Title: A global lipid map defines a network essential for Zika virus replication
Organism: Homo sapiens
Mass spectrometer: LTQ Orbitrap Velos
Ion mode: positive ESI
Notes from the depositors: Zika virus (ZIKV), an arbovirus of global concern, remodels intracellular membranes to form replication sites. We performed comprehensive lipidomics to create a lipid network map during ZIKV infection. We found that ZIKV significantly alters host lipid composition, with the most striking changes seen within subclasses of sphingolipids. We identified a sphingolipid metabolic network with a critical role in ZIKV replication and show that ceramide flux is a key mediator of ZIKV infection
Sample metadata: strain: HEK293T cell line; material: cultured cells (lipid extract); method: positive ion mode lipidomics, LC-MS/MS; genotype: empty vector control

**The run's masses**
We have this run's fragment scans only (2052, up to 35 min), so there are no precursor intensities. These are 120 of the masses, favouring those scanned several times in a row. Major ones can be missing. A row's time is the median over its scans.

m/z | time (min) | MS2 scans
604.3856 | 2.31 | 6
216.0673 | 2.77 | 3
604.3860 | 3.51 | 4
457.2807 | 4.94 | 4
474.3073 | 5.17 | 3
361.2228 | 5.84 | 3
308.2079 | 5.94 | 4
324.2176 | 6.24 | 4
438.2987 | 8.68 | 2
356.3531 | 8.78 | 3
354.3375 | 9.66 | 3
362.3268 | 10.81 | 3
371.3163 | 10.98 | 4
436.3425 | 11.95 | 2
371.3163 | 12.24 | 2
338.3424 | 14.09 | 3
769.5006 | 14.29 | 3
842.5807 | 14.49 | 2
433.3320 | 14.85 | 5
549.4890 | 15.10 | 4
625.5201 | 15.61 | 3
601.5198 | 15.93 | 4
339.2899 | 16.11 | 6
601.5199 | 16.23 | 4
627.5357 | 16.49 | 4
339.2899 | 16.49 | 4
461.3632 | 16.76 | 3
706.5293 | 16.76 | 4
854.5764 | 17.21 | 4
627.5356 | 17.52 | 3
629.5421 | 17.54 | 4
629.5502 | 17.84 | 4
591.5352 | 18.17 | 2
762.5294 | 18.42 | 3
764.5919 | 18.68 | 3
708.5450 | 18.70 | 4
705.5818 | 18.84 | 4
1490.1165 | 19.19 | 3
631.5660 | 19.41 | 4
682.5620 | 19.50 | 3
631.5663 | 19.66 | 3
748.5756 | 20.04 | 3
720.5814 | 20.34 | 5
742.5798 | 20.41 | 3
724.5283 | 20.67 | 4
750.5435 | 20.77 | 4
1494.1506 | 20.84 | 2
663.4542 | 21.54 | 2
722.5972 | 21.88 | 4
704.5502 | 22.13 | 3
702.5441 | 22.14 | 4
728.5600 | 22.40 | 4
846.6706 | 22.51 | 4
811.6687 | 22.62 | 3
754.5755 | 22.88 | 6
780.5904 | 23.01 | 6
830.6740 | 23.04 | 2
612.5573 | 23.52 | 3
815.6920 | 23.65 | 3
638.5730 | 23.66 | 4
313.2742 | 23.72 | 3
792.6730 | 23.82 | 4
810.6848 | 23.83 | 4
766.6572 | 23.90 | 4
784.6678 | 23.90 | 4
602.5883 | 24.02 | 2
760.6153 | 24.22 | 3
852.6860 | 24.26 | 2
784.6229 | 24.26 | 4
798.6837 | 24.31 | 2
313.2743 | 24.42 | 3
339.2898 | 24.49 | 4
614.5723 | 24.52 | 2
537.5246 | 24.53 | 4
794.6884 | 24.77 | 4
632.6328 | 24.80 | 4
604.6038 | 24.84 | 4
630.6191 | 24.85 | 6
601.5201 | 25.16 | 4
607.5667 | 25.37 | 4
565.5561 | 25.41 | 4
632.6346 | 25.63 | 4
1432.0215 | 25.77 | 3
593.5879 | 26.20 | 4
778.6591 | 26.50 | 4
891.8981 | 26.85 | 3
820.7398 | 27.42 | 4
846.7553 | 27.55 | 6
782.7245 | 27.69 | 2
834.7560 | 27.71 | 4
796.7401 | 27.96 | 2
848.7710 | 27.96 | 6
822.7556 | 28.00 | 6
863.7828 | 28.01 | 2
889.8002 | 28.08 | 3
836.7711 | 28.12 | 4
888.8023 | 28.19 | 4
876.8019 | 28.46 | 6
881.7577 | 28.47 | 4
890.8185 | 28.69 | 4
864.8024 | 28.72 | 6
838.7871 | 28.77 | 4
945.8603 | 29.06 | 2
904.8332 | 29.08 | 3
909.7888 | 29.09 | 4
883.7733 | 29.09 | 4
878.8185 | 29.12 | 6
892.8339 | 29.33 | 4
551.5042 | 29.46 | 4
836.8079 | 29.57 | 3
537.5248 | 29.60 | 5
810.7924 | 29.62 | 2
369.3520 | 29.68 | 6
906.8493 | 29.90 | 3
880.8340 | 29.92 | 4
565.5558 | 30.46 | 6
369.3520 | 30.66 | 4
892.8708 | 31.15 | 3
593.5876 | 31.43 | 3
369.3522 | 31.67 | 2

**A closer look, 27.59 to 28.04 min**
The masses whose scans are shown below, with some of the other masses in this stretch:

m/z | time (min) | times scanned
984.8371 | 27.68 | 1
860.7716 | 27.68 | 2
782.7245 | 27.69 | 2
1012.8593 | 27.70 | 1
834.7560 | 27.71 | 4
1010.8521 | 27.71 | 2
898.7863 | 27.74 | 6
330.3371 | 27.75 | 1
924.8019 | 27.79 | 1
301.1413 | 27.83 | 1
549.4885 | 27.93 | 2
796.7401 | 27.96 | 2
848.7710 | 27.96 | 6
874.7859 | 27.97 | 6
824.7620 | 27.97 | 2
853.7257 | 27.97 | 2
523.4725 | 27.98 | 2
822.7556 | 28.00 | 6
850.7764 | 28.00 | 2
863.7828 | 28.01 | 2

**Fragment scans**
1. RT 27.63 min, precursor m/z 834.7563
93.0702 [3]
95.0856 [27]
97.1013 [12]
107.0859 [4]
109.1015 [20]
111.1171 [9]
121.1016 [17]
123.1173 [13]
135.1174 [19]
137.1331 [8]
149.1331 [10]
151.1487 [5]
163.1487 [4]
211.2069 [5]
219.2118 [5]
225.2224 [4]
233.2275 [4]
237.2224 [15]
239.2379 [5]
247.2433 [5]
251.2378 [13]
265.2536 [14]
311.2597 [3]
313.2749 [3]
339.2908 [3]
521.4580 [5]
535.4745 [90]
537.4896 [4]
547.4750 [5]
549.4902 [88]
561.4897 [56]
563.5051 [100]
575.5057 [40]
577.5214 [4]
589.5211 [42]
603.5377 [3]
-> triacylglycerol; TG 49:2; C52H96O6; [M+NH4]+.
Fragment ions:
95.0856 = C7H11+
97.1013 = C7H13+
107.0859 = C8H11+
109.1015 = C8H13+
111.1171 = C8H15+
121.1016 = C9H13+
123.1173 = C9H15+
135.1174 = C10H15+
137.1331 = C10H17+
149.1331 = C11H17+
151.1487 = C11H19+
163.1487 = C12H19+
211.2069 = C14H27O+
219.2118 = C16H27+
233.2275 = C17H29+
237.2224 = C16H29O+
239.2379 = C16H31O+
247.2433 = C18H31+
251.2378 = C17H31O+
265.2536 = C18H33O+
521.4580 = C33H61O4+
535.4745 = C34H63O4+
547.4750 = C35H63O4+
549.4902 = C35H65O4+
561.4897 = C36H65O4+
563.5051 = C36H67O4+
575.5057 = C37H67O4+
577.5214 = C37H69O4+
589.5211 = C38H69O4+

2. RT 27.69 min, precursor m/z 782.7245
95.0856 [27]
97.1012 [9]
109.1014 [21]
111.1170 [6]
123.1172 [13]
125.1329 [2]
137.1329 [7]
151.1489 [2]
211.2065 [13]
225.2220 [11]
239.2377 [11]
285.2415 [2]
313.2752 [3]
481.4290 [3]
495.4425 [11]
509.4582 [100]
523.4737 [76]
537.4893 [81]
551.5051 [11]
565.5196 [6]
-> triacylglycerol; TG 45:0; C48H92O6; [M+NH4]+.
Fragment ions:
95.0856 = C7H11+
97.1012 = C7H13+
109.1014 = C8H13+
111.1170 = C8H15+
123.1172 = C9H15+
137.1329 = C10H17+
211.2065 = C14H27O+
225.2220 = C15H29O+
239.2377 = C16H31O+
495.4425 = C31H59O4+
509.4582 = C32H61O4+
523.4737 = C33H63O4+
537.4893 = C34H65O4+
551.5051 = C35H67O4+
565.5196 = C36H69O4+

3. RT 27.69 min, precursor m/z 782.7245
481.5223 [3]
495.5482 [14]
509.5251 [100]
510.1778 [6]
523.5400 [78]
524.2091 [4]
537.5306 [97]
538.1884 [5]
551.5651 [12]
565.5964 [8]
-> The ion is C48H96NO6+. A better scan would help confirm this.

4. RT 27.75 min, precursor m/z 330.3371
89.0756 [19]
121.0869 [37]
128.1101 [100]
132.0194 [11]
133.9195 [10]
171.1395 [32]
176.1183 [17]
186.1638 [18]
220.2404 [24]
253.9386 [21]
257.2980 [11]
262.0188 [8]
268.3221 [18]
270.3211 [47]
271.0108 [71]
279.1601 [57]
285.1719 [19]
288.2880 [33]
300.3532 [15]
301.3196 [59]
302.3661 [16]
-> Ion formula probably C20H44NO2+. Some main peaks are unassigned, so the spectrum may be mixed.

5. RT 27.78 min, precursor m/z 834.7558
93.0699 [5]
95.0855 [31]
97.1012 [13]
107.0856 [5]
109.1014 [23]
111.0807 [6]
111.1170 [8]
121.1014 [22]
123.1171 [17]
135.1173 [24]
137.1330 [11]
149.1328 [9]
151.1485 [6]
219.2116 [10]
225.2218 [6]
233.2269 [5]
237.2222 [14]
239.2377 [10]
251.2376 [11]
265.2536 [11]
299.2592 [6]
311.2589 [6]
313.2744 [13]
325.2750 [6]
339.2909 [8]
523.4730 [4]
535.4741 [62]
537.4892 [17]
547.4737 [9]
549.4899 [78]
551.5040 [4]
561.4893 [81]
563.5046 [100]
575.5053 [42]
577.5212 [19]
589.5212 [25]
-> triacylglycerol; TG 49:2; C52H96O6; [M+NH4]+.
Fragment ions:
93.0699 = C7H9+
95.0855 = C7H11+
97.1012 = C7H13+
107.0856 = C8H11+
109.1014 = C8H13+
111.0807 = C7H11O+
111.1170 = C8H15+
121.1014 = C9H13+
123.1171 = C9H15+
135.1173 = C10H15+
137.1330 = C10H17+
149.1328 = C11H17+
151.1485 = C11H19+
219.2116 = C16H27+
225.2218 = C15H29O+
233.2269 = C17H29+
237.2222 = C16H29O+
239.2377 = C16H31O+
251.2376 = C17H31O+
265.2536 = C18H33O+
299.2592 = C18H35O3+
311.2589 = C19H35O3+
313.2744 = C19H37O3+
325.2750 = C20H37O3+
339.2909 = C21H39O3+
523.4730 = C33H63O4+
535.4741 = C34H63O4+
537.4892 = C34H65O4+
547.4737 = C35H63O4+
549.4899 = C35H65O4+
551.5040 = C35H67O4+
561.4893 = C36H65O4+
563.5046 = C36H67O4+
575.5053 = C37H67O4+
577.5212 = C37H69O4+
589.5212 = C38H69O4+

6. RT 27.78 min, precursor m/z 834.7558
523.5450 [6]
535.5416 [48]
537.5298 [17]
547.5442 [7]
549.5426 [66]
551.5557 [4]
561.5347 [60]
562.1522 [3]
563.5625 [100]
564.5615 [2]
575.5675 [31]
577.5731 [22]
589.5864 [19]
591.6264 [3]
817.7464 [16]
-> Ion formula probably C52H100NO6+. A better scan would help confirm this.

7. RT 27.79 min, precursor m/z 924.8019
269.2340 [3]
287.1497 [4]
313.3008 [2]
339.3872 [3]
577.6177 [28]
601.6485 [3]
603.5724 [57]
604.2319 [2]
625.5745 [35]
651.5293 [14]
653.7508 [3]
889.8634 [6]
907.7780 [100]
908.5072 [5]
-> The ion is C59H106NO6+.
Fragment ions:
603.5724 = C40H75O3+
907.7780 = C59H103O6+ loss of NH3

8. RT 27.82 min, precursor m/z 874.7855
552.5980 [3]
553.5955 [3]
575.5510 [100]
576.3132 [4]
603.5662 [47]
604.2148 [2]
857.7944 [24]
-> Ion formula probably C55H104NO6+. A better scan would help confirm this.

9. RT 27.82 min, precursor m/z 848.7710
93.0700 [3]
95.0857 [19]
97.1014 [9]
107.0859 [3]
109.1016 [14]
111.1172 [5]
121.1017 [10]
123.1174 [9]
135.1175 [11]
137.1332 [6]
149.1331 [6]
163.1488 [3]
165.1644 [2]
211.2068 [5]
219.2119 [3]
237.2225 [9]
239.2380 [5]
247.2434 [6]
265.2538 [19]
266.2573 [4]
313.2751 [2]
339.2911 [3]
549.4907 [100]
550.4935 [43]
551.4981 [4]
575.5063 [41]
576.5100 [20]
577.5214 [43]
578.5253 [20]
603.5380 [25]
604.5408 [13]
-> [M+NH4]+ of TG 50:2, C53H98O6 (rule-based lipid annotation).
Fragment ions:
95.0857 = C7H11+
97.1014 = C7H13+
109.1016 = C8H13+
111.1172 = C8H15+
121.1017 = C9H13+
123.1174 = C9H15+
135.1175 = C10H15+
137.1332 = C10H17+
149.1331 = C11H17+
211.2068 = C14H27O+
237.2225 = C16H29O+
239.2380 = C16H31O+
247.2434 = C18H31+
265.2538 = C18H33O+
549.4907 = C35H65O4+
575.5063 = C37H67O4+
577.5214 = C37H69O4+
603.5380 = C39H71O4+

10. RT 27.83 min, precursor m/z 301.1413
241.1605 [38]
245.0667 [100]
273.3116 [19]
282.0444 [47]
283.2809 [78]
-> Ion formula probably C16H22NaO4+.

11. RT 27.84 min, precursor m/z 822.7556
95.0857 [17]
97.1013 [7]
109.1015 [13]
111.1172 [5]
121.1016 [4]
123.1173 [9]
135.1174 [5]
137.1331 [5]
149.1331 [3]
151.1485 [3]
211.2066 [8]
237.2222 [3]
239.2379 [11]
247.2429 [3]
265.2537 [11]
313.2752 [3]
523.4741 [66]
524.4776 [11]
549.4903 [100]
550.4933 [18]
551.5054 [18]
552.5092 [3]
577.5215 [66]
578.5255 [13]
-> [M+NH4]+ of TG 48:1, C51H96O6 (rule-based lipid annotation).
Fragment ions:
95.0857 = C7H11+
97.1013 = C7H13+
109.1015 = C8H13+
111.1172 = C8H15+
121.1016 = C9H13+
123.1173 = C9H15+
135.1174 = C10H15+
137.1331 = C10H17+
211.2066 = C14H27O+
239.2379 = C16H31O+
265.2537 = C18H33O+
523.4741 = C33H63O4+
549.4903 = C35H65O4+
551.5054 = C35H67O4+
577.5215 = C37H69O4+

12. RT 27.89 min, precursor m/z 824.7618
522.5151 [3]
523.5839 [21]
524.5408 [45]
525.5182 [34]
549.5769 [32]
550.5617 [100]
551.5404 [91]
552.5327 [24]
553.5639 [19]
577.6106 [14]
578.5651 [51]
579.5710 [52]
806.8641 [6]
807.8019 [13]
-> The ion is C51H100NO6+. Class: Glycerolipids. What was isolated is the M+2 isotope of that ion.

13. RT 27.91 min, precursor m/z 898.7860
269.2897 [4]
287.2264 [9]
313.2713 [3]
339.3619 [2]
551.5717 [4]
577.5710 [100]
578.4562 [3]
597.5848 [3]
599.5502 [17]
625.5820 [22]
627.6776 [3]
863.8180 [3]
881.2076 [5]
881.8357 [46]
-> The ion is C55H105NNaO6+. Another ion of the same compound would help confirm this.

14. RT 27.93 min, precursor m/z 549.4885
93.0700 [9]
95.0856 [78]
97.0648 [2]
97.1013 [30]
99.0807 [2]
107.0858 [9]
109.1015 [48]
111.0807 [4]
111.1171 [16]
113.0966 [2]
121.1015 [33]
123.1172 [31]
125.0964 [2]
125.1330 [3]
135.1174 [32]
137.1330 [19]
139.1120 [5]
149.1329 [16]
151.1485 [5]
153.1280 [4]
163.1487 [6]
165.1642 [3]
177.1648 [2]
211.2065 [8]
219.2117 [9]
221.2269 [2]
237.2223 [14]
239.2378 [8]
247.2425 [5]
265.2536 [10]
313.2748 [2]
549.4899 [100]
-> The ion is C35H65O4+. Class: Glycerolipids.
Fragment ions:
93.0700 = C7H9+
95.0856 = C7H11+
97.1013 = C7H13+
107.0858 = C8H11+
109.1015 = C8H13+
111.0807 = C7H11O+
111.1171 = C8H15+
121.1015 = C9H13+
123.1172 = C9H15+
125.1330 = C9H17+
135.1174 = C10H15+
137.1330 = C10H17+
139.1120 = C9H15O+
149.1329 = C11H17+
151.1485 = C11H19+
153.1280 = C10H17O+
163.1487 = C12H19+
165.1642 = C12H21+
211.2065 = C14H27O+
219.2117 = C16H27+
237.2223 = C16H29O+
239.2378 = C16H31O+
247.2425 = C18H31+
265.2536 = C18H33O+
549.4899 = precursor

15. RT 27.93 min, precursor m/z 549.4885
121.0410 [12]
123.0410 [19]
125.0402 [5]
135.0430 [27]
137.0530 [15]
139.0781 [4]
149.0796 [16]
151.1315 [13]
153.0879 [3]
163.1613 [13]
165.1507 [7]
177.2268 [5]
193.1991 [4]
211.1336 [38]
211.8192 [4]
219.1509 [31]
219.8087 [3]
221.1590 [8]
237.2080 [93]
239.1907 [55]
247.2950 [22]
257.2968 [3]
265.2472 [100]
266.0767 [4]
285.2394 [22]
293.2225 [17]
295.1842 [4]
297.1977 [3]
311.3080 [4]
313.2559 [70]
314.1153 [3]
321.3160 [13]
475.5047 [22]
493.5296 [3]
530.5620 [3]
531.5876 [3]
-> The ion is C35H65O4+. A better scan would help confirm this. Some main peaks are unassigned, so the spectrum may be mixed.

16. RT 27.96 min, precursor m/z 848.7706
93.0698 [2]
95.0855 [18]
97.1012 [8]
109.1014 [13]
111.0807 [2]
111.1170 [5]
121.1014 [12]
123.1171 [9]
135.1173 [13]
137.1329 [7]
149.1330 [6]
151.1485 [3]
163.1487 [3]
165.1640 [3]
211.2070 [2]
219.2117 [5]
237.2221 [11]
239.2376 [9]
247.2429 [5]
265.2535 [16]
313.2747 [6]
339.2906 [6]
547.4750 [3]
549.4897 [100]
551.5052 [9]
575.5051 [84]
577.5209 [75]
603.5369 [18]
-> Lipid: TG 50:2 (C53H98O6, [M+NH4]+).
Fragment ions:
95.0855 = C7H11+
97.1012 = C7H13+
109.1014 = C8H13+
111.1170 = C8H15+
121.1014 = C9H13+
123.1171 = C9H15+
135.1173 = C10H15+
137.1329 = C10H17+
149.1330 = C11H17+
219.2117 = C16H27+
237.2221 = C16H29O+
239.2376 = C16H31O+
247.2429 = C18H31+
265.2535 = C18H33O+
313.2747 = C19H37O3+
339.2906 = C21H39O3+
549.4897 = C35H65O4+
551.5052 = C35H67O4+
575.5051 = C37H67O4+
577.5209 = C37H69O4+
603.5369 = C39H71O4+

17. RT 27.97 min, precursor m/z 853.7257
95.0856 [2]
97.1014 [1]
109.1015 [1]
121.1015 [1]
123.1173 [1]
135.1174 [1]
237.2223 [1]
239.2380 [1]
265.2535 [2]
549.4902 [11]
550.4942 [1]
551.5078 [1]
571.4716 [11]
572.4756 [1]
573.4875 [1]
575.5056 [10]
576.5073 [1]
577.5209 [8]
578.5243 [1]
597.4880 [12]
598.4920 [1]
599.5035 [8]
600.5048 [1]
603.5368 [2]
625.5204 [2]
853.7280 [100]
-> Elutes with scan 9, and together they fit one molecule, C53H98O6, as [M+NH4]+ there and [M+Na]+ here. That would make the ion C53H98NaO6+.
Fragment ions:
95.0856 = C7H11+
97.1014 = C7H13+
109.1015 = C8H13+
121.1015 = C9H13+
123.1173 = C9H15+
135.1174 = C10H15+
237.2223 = C16H29O+
239.2380 = C16H31O+
265.2535 = C18H33O+
549.4902 = C35H65O4+
575.5056 = C37H67O4+
577.5209 = C37H69O4+
597.4880 = C37H66NaO4+
603.5368 = C39H71O4+
625.5204 = C39H70NaO4+
853.7280 = precursor

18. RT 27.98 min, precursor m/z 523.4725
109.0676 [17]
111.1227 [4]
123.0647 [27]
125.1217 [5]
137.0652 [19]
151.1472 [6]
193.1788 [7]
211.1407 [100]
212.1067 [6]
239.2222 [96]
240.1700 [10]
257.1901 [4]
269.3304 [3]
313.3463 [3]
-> The ion is C33H63O4+. A better scan would help confirm this. Some main peaks are unassigned, so the spectrum may be mixed.

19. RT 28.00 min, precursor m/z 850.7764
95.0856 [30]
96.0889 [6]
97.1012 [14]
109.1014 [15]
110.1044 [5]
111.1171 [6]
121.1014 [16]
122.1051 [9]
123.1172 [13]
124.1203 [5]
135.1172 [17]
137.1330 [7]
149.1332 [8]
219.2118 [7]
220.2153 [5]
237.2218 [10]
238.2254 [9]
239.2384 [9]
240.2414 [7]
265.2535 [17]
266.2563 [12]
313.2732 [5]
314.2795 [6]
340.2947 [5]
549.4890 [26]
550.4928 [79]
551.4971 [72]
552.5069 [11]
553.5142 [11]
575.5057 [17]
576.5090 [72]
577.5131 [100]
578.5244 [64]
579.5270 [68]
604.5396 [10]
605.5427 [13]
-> The ion is C53H102NO6+. What was isolated is the M+2 isotope of that ion.

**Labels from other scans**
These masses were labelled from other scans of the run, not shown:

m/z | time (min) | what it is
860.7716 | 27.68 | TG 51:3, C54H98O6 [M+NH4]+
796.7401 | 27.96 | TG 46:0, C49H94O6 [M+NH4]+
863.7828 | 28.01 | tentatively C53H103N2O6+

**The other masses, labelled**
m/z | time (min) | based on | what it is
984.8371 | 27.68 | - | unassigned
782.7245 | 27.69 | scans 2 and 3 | TG 45:0, C48H92O6 [M+NH4]+
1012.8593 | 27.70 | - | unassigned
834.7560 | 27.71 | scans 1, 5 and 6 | TG 49:2, C52H96O6 [M+NH4]+
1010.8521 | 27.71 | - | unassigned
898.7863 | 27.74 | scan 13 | probably C55H105NNaO6+
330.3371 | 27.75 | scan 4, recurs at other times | tentatively C20H44NO2+ (the spectrum may be mixed) (perhaps background, or a peak's tail)
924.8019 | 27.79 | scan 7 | C59H106NO6+
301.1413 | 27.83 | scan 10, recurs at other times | tentatively C16H22NaO4+ (perhaps background, or a peak's tail)
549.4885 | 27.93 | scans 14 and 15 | C35H65O4+
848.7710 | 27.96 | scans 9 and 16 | TG 50:2, C53H98O6 [M+NH4]+
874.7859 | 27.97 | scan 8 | tentatively C55H104NO6+
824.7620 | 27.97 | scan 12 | perhaps an isotope peak of C51H100NO6+
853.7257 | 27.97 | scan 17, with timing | probably [M+Na]+ of the molecule that gives 848.7710 (TG 50:2)
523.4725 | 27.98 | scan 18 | probably C33H63O4+ (the spectrum may be mixed)
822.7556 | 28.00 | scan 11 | TG 48:1, C51H96O6 [M+NH4]+
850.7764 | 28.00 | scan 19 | perhaps an isotope peak of C53H102NO6+

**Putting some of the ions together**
- At 27.96 min, 2 masses probably come from one molecule, TG 50:2 (C53H98O6): 848.7710 [M+NH4]+ and 853.7257 [M+Na]+.